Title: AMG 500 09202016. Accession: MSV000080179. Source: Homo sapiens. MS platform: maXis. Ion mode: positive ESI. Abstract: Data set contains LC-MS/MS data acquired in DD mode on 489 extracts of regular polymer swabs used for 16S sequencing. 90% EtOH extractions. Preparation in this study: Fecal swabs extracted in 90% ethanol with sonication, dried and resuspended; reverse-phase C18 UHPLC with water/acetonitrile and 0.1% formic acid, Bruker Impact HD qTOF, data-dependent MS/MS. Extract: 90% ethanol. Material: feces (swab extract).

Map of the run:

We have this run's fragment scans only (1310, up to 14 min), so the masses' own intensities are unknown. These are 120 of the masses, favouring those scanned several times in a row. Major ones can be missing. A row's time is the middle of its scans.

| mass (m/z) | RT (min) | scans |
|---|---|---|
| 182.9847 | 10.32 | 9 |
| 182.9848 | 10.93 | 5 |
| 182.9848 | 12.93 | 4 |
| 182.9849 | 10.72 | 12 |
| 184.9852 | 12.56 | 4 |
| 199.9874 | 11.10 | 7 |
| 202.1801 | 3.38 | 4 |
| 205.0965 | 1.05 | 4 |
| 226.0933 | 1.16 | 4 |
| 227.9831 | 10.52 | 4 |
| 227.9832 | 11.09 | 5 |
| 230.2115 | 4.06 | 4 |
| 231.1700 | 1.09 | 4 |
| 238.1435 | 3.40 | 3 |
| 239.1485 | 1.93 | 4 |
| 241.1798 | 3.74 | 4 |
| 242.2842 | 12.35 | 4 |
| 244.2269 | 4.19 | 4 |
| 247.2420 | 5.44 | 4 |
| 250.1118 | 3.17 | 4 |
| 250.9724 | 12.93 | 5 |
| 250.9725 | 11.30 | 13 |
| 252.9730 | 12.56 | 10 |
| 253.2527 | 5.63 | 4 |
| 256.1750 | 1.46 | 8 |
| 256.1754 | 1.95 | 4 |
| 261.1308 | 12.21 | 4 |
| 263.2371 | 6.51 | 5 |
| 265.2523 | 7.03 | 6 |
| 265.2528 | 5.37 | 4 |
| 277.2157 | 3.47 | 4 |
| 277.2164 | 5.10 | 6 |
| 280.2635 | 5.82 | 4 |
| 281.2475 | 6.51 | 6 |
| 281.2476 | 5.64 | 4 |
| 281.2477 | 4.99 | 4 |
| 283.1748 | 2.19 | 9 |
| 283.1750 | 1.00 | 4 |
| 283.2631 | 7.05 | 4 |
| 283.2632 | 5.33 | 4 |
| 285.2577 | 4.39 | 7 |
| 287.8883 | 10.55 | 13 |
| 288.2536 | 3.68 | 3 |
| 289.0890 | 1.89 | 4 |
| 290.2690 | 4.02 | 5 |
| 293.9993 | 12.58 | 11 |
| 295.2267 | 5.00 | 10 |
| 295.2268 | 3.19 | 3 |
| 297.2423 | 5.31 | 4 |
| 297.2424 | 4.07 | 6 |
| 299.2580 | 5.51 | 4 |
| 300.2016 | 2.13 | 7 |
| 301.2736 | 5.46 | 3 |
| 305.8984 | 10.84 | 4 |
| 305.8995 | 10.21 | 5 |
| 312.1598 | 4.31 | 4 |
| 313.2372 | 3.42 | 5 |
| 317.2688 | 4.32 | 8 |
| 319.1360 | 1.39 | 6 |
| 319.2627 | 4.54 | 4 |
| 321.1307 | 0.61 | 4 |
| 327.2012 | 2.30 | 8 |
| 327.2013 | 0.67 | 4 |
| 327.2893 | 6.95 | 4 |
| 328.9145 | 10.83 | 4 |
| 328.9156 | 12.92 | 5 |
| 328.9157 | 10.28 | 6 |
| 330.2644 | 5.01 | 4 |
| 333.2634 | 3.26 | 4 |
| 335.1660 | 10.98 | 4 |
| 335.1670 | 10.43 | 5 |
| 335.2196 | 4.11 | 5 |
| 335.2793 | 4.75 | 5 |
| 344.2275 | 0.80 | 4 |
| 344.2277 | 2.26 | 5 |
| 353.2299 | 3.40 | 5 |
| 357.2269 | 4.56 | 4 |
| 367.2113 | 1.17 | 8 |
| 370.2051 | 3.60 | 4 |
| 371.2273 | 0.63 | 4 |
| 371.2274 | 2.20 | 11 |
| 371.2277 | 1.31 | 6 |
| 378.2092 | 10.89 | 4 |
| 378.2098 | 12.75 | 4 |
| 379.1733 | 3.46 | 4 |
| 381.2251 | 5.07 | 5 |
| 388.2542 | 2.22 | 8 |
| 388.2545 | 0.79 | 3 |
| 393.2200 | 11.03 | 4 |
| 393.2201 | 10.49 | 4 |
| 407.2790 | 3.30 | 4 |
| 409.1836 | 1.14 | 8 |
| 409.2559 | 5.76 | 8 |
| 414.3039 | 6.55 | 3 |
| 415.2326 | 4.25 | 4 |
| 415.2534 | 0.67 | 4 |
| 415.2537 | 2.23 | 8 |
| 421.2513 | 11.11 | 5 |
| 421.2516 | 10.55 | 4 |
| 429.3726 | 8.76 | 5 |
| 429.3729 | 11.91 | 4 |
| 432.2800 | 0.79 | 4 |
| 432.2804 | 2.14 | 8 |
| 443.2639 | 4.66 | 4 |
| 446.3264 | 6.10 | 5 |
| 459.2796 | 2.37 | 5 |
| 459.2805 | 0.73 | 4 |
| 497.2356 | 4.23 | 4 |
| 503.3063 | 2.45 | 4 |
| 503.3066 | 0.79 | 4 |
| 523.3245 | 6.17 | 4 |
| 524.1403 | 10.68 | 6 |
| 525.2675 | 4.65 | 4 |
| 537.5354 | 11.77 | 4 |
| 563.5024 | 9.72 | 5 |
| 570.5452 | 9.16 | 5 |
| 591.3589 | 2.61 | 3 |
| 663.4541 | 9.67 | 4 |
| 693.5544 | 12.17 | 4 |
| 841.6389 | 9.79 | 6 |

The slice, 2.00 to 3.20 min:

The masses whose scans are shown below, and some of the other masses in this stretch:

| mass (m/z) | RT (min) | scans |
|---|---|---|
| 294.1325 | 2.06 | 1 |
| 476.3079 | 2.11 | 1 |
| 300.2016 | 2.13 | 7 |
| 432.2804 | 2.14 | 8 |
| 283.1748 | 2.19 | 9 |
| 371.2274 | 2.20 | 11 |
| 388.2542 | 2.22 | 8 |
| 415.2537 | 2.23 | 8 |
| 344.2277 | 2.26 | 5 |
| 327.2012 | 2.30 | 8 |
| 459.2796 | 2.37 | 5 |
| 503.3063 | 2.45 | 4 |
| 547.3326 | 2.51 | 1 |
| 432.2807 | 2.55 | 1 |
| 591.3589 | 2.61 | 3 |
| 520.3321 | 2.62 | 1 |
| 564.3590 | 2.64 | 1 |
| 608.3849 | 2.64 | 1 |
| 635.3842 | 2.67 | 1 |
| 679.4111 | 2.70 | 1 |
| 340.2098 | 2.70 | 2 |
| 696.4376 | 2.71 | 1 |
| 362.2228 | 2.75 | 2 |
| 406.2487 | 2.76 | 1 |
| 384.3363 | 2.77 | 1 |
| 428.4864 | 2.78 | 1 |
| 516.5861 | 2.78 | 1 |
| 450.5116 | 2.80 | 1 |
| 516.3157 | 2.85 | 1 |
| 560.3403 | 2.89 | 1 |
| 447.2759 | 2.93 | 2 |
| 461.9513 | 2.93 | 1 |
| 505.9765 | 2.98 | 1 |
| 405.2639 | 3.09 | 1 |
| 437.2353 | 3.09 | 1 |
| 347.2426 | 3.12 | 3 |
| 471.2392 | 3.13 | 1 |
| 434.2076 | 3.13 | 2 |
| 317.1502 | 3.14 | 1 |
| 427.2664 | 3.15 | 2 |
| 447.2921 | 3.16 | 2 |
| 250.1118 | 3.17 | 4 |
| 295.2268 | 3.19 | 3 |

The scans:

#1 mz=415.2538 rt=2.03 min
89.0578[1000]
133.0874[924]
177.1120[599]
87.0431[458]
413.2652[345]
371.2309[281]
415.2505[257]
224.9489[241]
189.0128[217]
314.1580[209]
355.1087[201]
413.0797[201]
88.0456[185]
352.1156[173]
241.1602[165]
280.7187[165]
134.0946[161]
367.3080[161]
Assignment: The ion is C18H39O10+. Some main peaks are unassigned, so the spectrum may be mixed.

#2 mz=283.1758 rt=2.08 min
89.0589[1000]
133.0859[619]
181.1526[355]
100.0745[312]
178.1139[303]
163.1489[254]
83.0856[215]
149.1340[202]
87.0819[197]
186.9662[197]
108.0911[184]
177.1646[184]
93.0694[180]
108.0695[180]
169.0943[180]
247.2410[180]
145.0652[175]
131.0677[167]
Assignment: Best ion formula, uncertain: C12H27O7+. A better scan would help confirm this.

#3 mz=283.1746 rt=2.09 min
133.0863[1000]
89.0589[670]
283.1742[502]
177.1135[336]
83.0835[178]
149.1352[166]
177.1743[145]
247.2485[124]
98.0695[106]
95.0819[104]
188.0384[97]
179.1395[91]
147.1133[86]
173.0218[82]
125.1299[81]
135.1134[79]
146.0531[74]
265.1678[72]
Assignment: [M+H]+ of C12H26O7; best candidate, uncertain: Hexaethylene glycol, OCCOCCOCCOCCOCCOCCO.
Ranked candidates for C12H26O7 [M+H]+: Hexaethylene glycol, OCCOCCOCCOCCOCCOCCO (56%); something else (44%)
Peak formulas, by exact mass: m/z 283.1742 precursor; m/z 133.0863 C6H13O3+; m/z 89.0589 C4H9O2+

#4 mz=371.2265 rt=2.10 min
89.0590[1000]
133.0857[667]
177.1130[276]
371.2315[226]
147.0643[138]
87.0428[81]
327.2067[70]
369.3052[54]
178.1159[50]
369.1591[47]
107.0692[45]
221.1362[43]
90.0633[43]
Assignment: Best ion formula, uncertain: C16H35O9+. A better scan would help confirm this.
Peak formulas, by exact mass: m/z 147.0643 C6H11O4+; m/z 133.0857 C6H13O3+; m/z 107.0692 C4H11O3+; m/z 89.0590 C4H9O2+; m/z 87.0428 C4H7O2+

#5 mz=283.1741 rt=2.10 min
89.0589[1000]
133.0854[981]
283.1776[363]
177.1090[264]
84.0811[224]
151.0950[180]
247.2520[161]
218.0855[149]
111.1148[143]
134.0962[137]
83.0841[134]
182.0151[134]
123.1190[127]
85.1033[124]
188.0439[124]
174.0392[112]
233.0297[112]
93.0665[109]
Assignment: Small ions: 133.0854 C6H13O3+, 89.0589 C4H9O2+. Often a marker: 133.0854 (polyethylene glycol unit), 89.0589 (polyethylene glycol unit); isomers are possible. Formula: undetermined. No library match.

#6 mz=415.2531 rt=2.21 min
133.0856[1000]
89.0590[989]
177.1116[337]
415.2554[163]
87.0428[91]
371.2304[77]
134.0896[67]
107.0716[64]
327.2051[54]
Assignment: Likely Nonaethylene glycol, OCCOCCOCCOCCOCCOCCOCCOCCOCCO (C18H38O10, [M+H]+). A better scan would help confirm this.
Ranked candidates for C18H38O10 [M+H]+: Nonaethylene glycol, OCCOCCOCCOCCOCCOCCOCCOCCOCCO (90%); something else (10%)
Peak formulas, by exact mass: m/z 415.2554 precursor; m/z 177.1116 C8H17O4+ (*CCOCCOCCOCCO); m/z 133.0856 C6H13O3+ (*CCOCCOCCO); m/z 89.0590 C4H9O2+ (*CCOCCO); m/z 87.0428 C4H7O2+

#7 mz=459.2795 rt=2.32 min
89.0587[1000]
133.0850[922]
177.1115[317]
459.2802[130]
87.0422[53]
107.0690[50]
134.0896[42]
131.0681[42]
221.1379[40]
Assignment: Likely decaethylene glycol, OCCOCCOCCOCCOCCOCCOCCOCCOCCOCCO (C20H42O11, [M+H]+).
Ranked candidates for C20H42O11 [M+H]+: decaethylene glycol, OCCOCCOCCOCCOCCOCCOCCOCCOCCOCCO (90%); something else (10%)
Peak formulas, by exact mass: m/z 459.2802 precursor; m/z 221.1379 C10H21O5+ (*CCOCCOCCOCCOCCO); m/z 177.1115 C8H17O4+ (*CCOCCOCCOCCO); m/z 133.0850 C6H13O3+ (*CCOCCOCCO); m/z 107.0690 C4H11O3+ (*OCCOCCO); m/z 89.0587 C4H9O2+ (*CCOCCO)

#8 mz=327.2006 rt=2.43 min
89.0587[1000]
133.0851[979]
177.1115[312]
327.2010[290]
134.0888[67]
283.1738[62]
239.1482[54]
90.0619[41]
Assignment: The ion is C14H31O8+. Class: Organooxygen compounds. Possibly formed in the source.
Peak formulas, by exact mass: m/z 327.2010 precursor; m/z 283.1738 C12H27O7+ (C2H4O lost); m/z 239.1482 C10H23O6+ (C4H8O2 lost); m/z 177.1115 C8H17O4+; m/z 133.0851 C6H13O3+; m/z 89.0587 C4H9O2+

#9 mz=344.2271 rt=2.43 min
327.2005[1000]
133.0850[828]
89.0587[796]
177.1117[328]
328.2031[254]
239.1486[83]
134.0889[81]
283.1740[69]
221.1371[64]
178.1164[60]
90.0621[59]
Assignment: [M+NH4]+ of C14H30O8; best candidate, uncertain: heptaethylene glycol, OCCOCCOCCOCCOCCOCCOCCO. Class: Organooxygen compounds.
Ranked candidates for C14H30O8 [M+NH4]+: heptaethylene glycol, OCCOCCOCCOCCOCCOCCOCCO (55%); something else (45%)
Peak formulas, by exact mass: m/z 327.2005 C14H31O8+ (NH3 lost); m/z 283.1740 C12H27O7+ (C2H7NO lost); m/z 239.1486 C10H23O6+; m/z 177.1117 C8H17O4+; m/z 133.0850 C6H13O3+; m/z 89.0587 C4H9O2+

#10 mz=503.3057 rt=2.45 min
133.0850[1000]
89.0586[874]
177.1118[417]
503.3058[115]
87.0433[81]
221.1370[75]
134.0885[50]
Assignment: undecaethylene glycol, C22H46O12, [M+H]+, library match (level 2). SMILES OCCOCCOCCOCCOCCOCCOCCOCCOCCOCCOCCO. (Organic oxygen compounds / Organooxygen compounds).
Peak formulas, by exact mass: m/z 503.3058 precursor; m/z 221.1370 C10H21O5+ (*CCOCCOCCOCCOCCO); m/z 177.1118 C8H17O4+ (*CCOCCOCCOCCO); m/z 133.0850 C6H13O3+ (*CCOCCOCCO); m/z 89.0586 C4H9O2+ (*CCOCCO); m/z 87.0433 C4H7O2+

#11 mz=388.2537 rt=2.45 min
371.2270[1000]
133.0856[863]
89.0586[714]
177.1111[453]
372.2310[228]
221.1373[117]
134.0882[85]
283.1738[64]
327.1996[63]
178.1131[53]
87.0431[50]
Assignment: [M+NH4]+ of C16H34O9: Octaethylene glycol, OCCOCCOCCOCCOCCOCCOCCOCCO. Class: Organooxygen compounds.
Ranked candidates for C16H34O9 [M+NH4]+: Octaethylene glycol, OCCOCCOCCOCCOCCOCCOCCOCCO (90%); something else (10%)
Peak formulas, by exact mass: m/z 371.2270 C16H35O9+ (NH3 lost); m/z 327.1996 C14H31O8+ (*OCCOCCOCCOCCOCCOCCOCCO); m/z 283.1738 C12H27O7+ (*OCCOCCOCCOCCOCCOCCO); m/z 177.1111 C8H17O4+ (*CCOCCOCCOCCO); m/z 133.0856 C6H13O3+ (*CCOCCOCCO); m/z 89.0586 C4H9O2+ (*CCOCCO); m/z 87.0431 C4H7O2+

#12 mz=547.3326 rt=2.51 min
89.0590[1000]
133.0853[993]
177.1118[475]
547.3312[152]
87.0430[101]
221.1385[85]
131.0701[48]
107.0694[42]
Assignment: Likely dodecaethylene glycol, OCCOCCOCCOCCOCCOCCOCCOCCOCCOCCOCCOCCO (C24H50O13, [M+H]+). Class: Organooxygen compounds.
Ranked candidates for C24H50O13 [M+H]+: dodecaethylene glycol, OCCOCCOCCOCCOCCOCCOCCOCCOCCOCCOCCOCCO (71%); something else (29%)
Peak formulas, by exact mass: m/z 547.3312 precursor; m/z 177.1118 C8H17O4+ (*CCOCCOCCOCCO); m/z 133.0853 C6H13O3+ (*CCOCCOCCO); m/z 131.0701 C6H11O3+; m/z 107.0694 C4H11O3+ (*OCCOCCO); m/z 89.0590 C4H9O2+ (*CCOCCO); m/z 87.0430 C4H7O2+

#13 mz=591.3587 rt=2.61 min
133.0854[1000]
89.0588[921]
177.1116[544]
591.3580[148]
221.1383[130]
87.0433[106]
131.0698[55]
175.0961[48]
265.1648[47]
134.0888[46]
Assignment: [M+H]+ of HO-PEG13-OH (C26H54O14); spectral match. OCCOCCOCCOCCOCCOCCOCCOCCOCCOCCOCCOCCOCCO.
Peak formulas, by exact mass: m/z 591.3580 precursor; m/z 221.1383 C10H21O5+ (*CCOCCOCCOCCOCCO); m/z 177.1116 C8H17O4+ (*CCOCCOCCOCCO); m/z 175.0961 C8H15O4+; m/z 133.0854 C6H13O3+ (*CCOCCOCCO); m/z 131.0698 C6H11O3+; m/z 89.0588 C4H9O2+ (*CCOCCO); m/z 87.0433 C4H7O2+

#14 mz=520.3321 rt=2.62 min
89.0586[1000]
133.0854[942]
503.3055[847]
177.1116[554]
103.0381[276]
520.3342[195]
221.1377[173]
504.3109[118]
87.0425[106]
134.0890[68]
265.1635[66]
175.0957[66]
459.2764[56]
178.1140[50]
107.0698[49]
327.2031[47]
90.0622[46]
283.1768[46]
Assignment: Likely undecaethylene glycol, OCCOCCOCCOCCOCCOCCOCCOCCOCCOCCOCCO (C22H46O12, [M+NH4]+). Class: Organooxygen compounds.
Ranked candidates for C22H46O12 [M+NH4]+: undecaethylene glycol, OCCOCCOCCOCCOCCOCCOCCOCCOCCOCCOCCO (84%); something else (16%)
Peak formulas, by exact mass: m/z 520.3342 precursor; m/z 503.3055 C22H47O12+ (NH3 lost); m/z 459.2764 C20H43O11+ (*OCCOCCOCCOCCOCCOCCOCCOCCOCCOCCO); m/z 265.1635 C12H25O6+ (*CCOCCOCCOCCOCCOCCO); m/z 221.1377 C10H21O5+ (*CCOCCOCCOCCOCCO); m/z 177.1116 C8H17O4+ (*CCOCCOCCOCCO); m/z 175.0957 C8H15O4+; m/z 133.0854 C6H13O3+ (*CCOCCOCCO); m/z 107.0698 C4H11O3+ (*OCCOCCO); m/z 103.0381 C4H7O3+; m/z 89.0586 C4H9O2+ (*CCOCCO)

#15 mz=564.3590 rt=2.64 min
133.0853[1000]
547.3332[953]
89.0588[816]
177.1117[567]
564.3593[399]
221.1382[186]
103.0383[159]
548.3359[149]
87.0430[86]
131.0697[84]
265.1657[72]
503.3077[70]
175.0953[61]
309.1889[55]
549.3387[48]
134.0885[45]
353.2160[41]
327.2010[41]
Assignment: [M+NH4]+ of C24H50O13: dodecaethylene glycol, OCCOCCOCCOCCOCCOCCOCCOCCOCCOCCOCCOCCO. Class: Organooxygen compounds.
Ranked candidates for C24H50O13 [M+NH4]+: dodecaethylene glycol, OCCOCCOCCOCCOCCOCCOCCOCCOCCOCCOCCOCCO (97%); something else (3%)
Peak formulas, by exact mass: m/z 564.3593 precursor; m/z 327.2010 C14H31O8+ (*OCCOCCOCCOCCOCCOCCOCCO); m/z 309.1889 C14H29O7+ (*CCOCCOCCOCCOCCOCCOCCO); m/z 221.1382 C10H21O5+ (*CCOCCOCCOCCOCCO); m/z 177.1117 C8H17O4+ (*CCOCCOCCOCCO); m/z 175.0953 C8H15O4+; m/z 133.0853 C6H13O3+ (*CCOCCOCCO); m/z 131.0697 C6H11O3+; m/z 103.0383 C4H7O3+; m/z 89.0588 C4H9O2+ (*CCOCCO); m/z 87.0430 C4H7O2+

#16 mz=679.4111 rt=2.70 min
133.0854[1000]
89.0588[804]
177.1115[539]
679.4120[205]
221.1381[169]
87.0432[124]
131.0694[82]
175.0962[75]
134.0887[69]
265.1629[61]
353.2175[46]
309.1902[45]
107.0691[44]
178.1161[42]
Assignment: The ion is C30H63O16+. Class: Organooxygen compounds.
Peak formulas, by exact mass: m/z 679.4120 precursor; m/z 309.1902 C14H29O7+; m/z 265.1629 C12H25O6+; m/z 221.1381 C10H21O5+; m/z 177.1115 C8H17O4+; m/z 175.0962 C8H15O4+; m/z 133.0854 C6H13O3+; m/z 131.0694 C6H11O3+; m/z 107.0691 C4H11O3+; m/z 89.0588 C4H9O2+; m/z 87.0432 C4H7O2+

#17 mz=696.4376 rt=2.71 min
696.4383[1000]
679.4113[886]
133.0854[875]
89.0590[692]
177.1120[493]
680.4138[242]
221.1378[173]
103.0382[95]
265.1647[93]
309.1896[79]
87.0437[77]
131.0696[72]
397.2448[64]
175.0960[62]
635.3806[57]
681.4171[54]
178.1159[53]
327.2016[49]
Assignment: Likely HO-PEG15-OH, OCCOCCOCCOCCOCCOCCOCCOCCOCCOCCOCCOCCOCCOCCOCCO (C30H62O16, [M+NH4]+). Class: Organooxygen compounds.
Ranked candidates for C30H62O16 [M+NH4]+: HO-PEG15-OH, OCCOCCOCCOCCOCCOCCOCCOCCOCCOCCOCCOCCOCCOCCOCCO (75%); something else (25%)
Peak formulas, by exact mass: m/z 696.4383 precursor; m/z 635.3806 C28H59O15+ (*OCCOCCOCCOCCOCCOCCOCCOCCOCCOCCOCCOCCOCCOCCO); m/z 309.1896 C14H29O7+ (*CCOCCOCCOCCOCCOCCOCCO); m/z 221.1378 C10H21O5+ (*CCOCCOCCOCCOCCO); m/z 177.1120 C8H17O4+ (*CCOCCOCCOCCO); m/z 175.0960 C8H15O4+; m/z 133.0854 C6H13O3+ (*CCOCCOCCO); m/z 131.0696 C6H11O3+; m/z 103.0382 C4H7O3+; m/z 89.0590 C4H9O2+ (*CCOCCO); m/z 87.0437 C4H7O2+

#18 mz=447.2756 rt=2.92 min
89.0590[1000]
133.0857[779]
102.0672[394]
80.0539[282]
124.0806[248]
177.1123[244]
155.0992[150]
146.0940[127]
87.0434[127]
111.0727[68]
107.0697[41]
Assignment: Small ions: 133.0857 C6H13O3+, 89.0590 C4H9O2+, 87.0434 C4H7O2+. Often a marker: 133.0857 (polyethylene glycol unit), 89.0590 (polyethylene glycol unit); isomers are possible. Formula: undetermined. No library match.

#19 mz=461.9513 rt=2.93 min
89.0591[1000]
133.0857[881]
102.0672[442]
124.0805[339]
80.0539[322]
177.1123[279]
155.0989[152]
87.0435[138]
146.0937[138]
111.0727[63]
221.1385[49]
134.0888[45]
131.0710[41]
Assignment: Small ions: 133.0857 C6H13O3+, 89.0591 C4H9O2+, 87.0435 C4H7O2+. Often a marker: 133.0857 (polyethylene glycol unit), 89.0591 (polyethylene glycol unit); isomers are possible. Formula: undetermined. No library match.

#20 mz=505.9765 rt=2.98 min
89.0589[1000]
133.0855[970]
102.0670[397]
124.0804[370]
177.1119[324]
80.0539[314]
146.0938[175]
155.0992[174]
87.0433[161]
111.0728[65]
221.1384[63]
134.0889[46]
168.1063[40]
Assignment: Small ions: 133.0855 C6H13O3+, 89.0589 C4H9O2+, 87.0433 C4H7O2+. Often a marker: 133.0855 (polyethylene glycol unit), 89.0589 (polyethylene glycol unit); isomers are possible. Formula: undetermined. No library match.

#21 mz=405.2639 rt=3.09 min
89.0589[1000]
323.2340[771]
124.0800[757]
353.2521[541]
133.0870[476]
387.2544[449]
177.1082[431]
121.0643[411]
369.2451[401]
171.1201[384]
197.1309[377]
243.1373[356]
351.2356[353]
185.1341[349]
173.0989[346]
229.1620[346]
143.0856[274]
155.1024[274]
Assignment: Small ions: 121.0643 C8H9O+, 89.0589 C4H9O2+. Often a marker: 89.0589 (polyethylene glycol unit); isomers are possible. Formula: undetermined. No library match.

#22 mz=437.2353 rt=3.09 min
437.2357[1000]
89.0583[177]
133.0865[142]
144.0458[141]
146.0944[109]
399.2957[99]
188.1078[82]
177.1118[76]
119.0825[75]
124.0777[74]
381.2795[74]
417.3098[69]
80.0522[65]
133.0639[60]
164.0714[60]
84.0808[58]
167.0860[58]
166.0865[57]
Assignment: Small ions: 84.0808 C5H10N+. Often a marker: 84.0808 (lysine or pipecolate immonium); isomers are possible. Formula: undetermined. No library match.

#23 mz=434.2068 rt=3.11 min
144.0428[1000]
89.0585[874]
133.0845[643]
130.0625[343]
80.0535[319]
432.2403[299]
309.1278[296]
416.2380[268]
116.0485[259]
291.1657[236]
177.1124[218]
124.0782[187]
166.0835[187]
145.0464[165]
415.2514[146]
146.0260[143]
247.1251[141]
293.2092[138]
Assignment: Best ion formula, uncertain: C25H28N3O4+.
Peak formulas, by exact mass: m/z 144.0428 C9H6NO+; m/z 116.0485 C8H6N+

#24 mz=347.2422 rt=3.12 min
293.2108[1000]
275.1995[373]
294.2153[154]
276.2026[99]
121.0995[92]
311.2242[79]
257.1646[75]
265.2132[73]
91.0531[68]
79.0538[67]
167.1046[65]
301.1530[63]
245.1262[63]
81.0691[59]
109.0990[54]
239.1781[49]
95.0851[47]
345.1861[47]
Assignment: C18H35O6+; most likely C18H34O6 as [M+H]+. No structure assigned.
Ranked candidates for C18H34O6 [M+H]+: Phloionic acid, O=C(O)CCCCCCCC(O)C(O)CCCCCCCC(=O)O (39%); CCCCCC(O)C(O)C1OC1C(O)CCCCCCCC(=O)O (5%); something else (56%)
Peak formulas, by exact mass: m/z 293.2108 C18H29O3+ (3 H2O lost); m/z 275.1995 C18H27O2+; m/z 95.0851 C7H11+; m/z 91.0531 C7H7+; m/z 81.0691 C6H9+; m/z 79.0538 C6H7+

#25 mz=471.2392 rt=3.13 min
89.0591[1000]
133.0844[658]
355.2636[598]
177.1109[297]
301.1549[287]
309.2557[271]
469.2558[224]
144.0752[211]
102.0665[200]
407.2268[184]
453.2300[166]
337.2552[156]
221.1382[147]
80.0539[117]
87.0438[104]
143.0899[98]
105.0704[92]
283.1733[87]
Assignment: Best ion formula, uncertain: C24H39O7S+. A better scan would help confirm this.
Peak formulas, by exact mass: m/z 453.2300 C24H37O6S+ (H2O lost); m/z 337.2552 C21H37OS+; m/z 309.2557 C23H33+; m/z 283.1733 C12H27O7+; m/z 105.0704 C8H9+; m/z 87.0438 C4H7O2+

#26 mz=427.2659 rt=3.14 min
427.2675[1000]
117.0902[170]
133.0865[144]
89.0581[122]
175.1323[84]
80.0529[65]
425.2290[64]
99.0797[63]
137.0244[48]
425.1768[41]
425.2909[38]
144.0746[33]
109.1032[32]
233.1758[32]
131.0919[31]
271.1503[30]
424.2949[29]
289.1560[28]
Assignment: Small ions: 117.0902 C6H13O2+, 99.0797 C6H11O+. Formula: undetermined. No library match.

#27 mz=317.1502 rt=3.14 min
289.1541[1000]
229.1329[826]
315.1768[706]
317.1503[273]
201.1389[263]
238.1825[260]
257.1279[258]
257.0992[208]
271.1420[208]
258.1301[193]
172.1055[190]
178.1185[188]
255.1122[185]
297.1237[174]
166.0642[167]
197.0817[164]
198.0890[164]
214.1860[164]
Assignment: The ion is C17H21N2O4+. A better scan would help confirm this.

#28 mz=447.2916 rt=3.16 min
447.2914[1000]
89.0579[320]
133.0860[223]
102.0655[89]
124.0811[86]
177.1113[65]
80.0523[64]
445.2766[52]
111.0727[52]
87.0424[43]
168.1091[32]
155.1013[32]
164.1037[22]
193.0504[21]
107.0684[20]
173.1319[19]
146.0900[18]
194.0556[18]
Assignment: Small ions: 173.1319 C13H17+, 102.0655 C3H8N3O+. Formula: undetermined. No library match.

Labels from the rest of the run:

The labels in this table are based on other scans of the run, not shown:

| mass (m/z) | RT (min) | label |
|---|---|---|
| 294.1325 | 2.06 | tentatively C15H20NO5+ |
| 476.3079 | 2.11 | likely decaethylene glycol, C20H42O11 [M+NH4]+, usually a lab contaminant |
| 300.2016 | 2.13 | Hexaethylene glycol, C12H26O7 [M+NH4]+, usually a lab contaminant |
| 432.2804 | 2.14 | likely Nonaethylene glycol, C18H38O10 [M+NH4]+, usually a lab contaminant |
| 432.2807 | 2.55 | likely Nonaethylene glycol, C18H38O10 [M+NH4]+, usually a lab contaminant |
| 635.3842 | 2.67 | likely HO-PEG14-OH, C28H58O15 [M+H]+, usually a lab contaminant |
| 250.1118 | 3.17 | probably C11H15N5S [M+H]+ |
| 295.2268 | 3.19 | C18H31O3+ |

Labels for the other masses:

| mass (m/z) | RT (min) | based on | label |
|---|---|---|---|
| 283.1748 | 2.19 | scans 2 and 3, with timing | probably [M+H]+ of the molecule that gives 300.2016 (Hexaethylene glycol), usually a lab contaminant |
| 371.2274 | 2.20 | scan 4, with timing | probably [M+H]+ of the molecule that gives 388.2542 (Octaethylene glycol), usually a lab contaminant |
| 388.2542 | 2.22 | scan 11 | Octaethylene glycol, C16H34O9 [M+NH4]+, usually a lab contaminant |
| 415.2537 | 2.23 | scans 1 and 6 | likely Nonaethylene glycol, C18H38O10 [M+H]+, usually a lab contaminant |
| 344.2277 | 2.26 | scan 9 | tentatively heptaethylene glycol, C14H30O8 [M+NH4]+, usually a lab contaminant |
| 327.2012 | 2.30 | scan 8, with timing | probably [M+H]+ of the molecule that gives 344.2277 (tentatively heptaethylene glycol), usually a lab contaminant |
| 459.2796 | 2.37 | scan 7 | likely decaethylene glycol, C20H42O11 [M+H]+, usually a lab contaminant |
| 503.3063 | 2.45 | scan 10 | putatively undecaethylene glycol, C22H46O12 [M+H]+, usually a lab contaminant |
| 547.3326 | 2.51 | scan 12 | likely dodecaethylene glycol, C24H50O13 [M+H]+, usually a lab contaminant |
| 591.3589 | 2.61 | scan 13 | putatively HO-PEG13-OH, C26H54O14 [M+H]+, usually a lab contaminant |
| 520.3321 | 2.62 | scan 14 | likely undecaethylene glycol, C22H46O12 [M+NH4]+, usually a lab contaminant |
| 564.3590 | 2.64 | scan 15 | dodecaethylene glycol, C24H50O13 [M+NH4]+, usually a lab contaminant |
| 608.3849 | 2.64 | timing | probably [M+NH4]+ of the molecule that gives 591.3589 (putatively HO-PEG13-OH), usually a lab contaminant |
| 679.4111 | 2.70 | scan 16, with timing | probably [M+H]+ of the molecule that gives 696.4376 (likely HO-PEG15-OH), usually a lab contaminant |
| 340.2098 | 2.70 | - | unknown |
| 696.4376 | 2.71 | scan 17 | likely HO-PEG15-OH, C30H62O16 [M+NH4]+, usually a lab contaminant |
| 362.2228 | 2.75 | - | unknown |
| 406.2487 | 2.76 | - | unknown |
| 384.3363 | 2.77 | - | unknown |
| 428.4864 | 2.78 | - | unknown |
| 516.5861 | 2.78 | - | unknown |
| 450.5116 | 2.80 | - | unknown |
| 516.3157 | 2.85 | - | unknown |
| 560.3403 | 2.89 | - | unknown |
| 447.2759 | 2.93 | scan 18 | unknown |
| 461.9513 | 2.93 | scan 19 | unknown |
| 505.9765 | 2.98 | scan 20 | unknown |
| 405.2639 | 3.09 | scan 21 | unknown |
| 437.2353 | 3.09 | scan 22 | unknown |
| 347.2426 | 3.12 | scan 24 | probably C18H34O6 [M+H]+ |
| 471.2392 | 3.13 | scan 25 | tentatively C24H39O7S+ |
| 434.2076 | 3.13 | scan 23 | tentatively C25H28N3O4+ |
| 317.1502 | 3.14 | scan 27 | probably C17H21N2O4+ |
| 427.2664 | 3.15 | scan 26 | unknown |
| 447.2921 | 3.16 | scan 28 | unknown |

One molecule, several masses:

- At 2.13 min, 2 masses probably come from one molecule, Hexaethylene glycol (C12H26O7), usually a lab contaminant: 300.2016 [M+NH4]+ and 283.1748 [M+H]+.
- At 2.22 min, 2 masses probably come from one molecule, Octaethylene glycol (C16H34O9), usually a lab contaminant: 388.2542 [M+NH4]+ and 371.2274 [M+H]+.
- At 2.26 min, 2 masses probably come from one molecule, tentatively heptaethylene glycol (C14H30O8), usually a lab contaminant: 344.2277 [M+NH4]+ and 327.2012 [M+H]+.
- At 2.61 min, 2 masses probably come from one molecule, putatively HO-PEG13-OH (C26H54O14), usually a lab contaminant: 591.3589 [M+H]+ and 608.3849 [M+NH4]+.
- At 2.71 min, 2 masses probably come from one molecule, likely HO-PEG15-OH (C30H62O16), usually a lab contaminant: 696.4376 [M+NH4]+ and 679.4111 [M+H]+.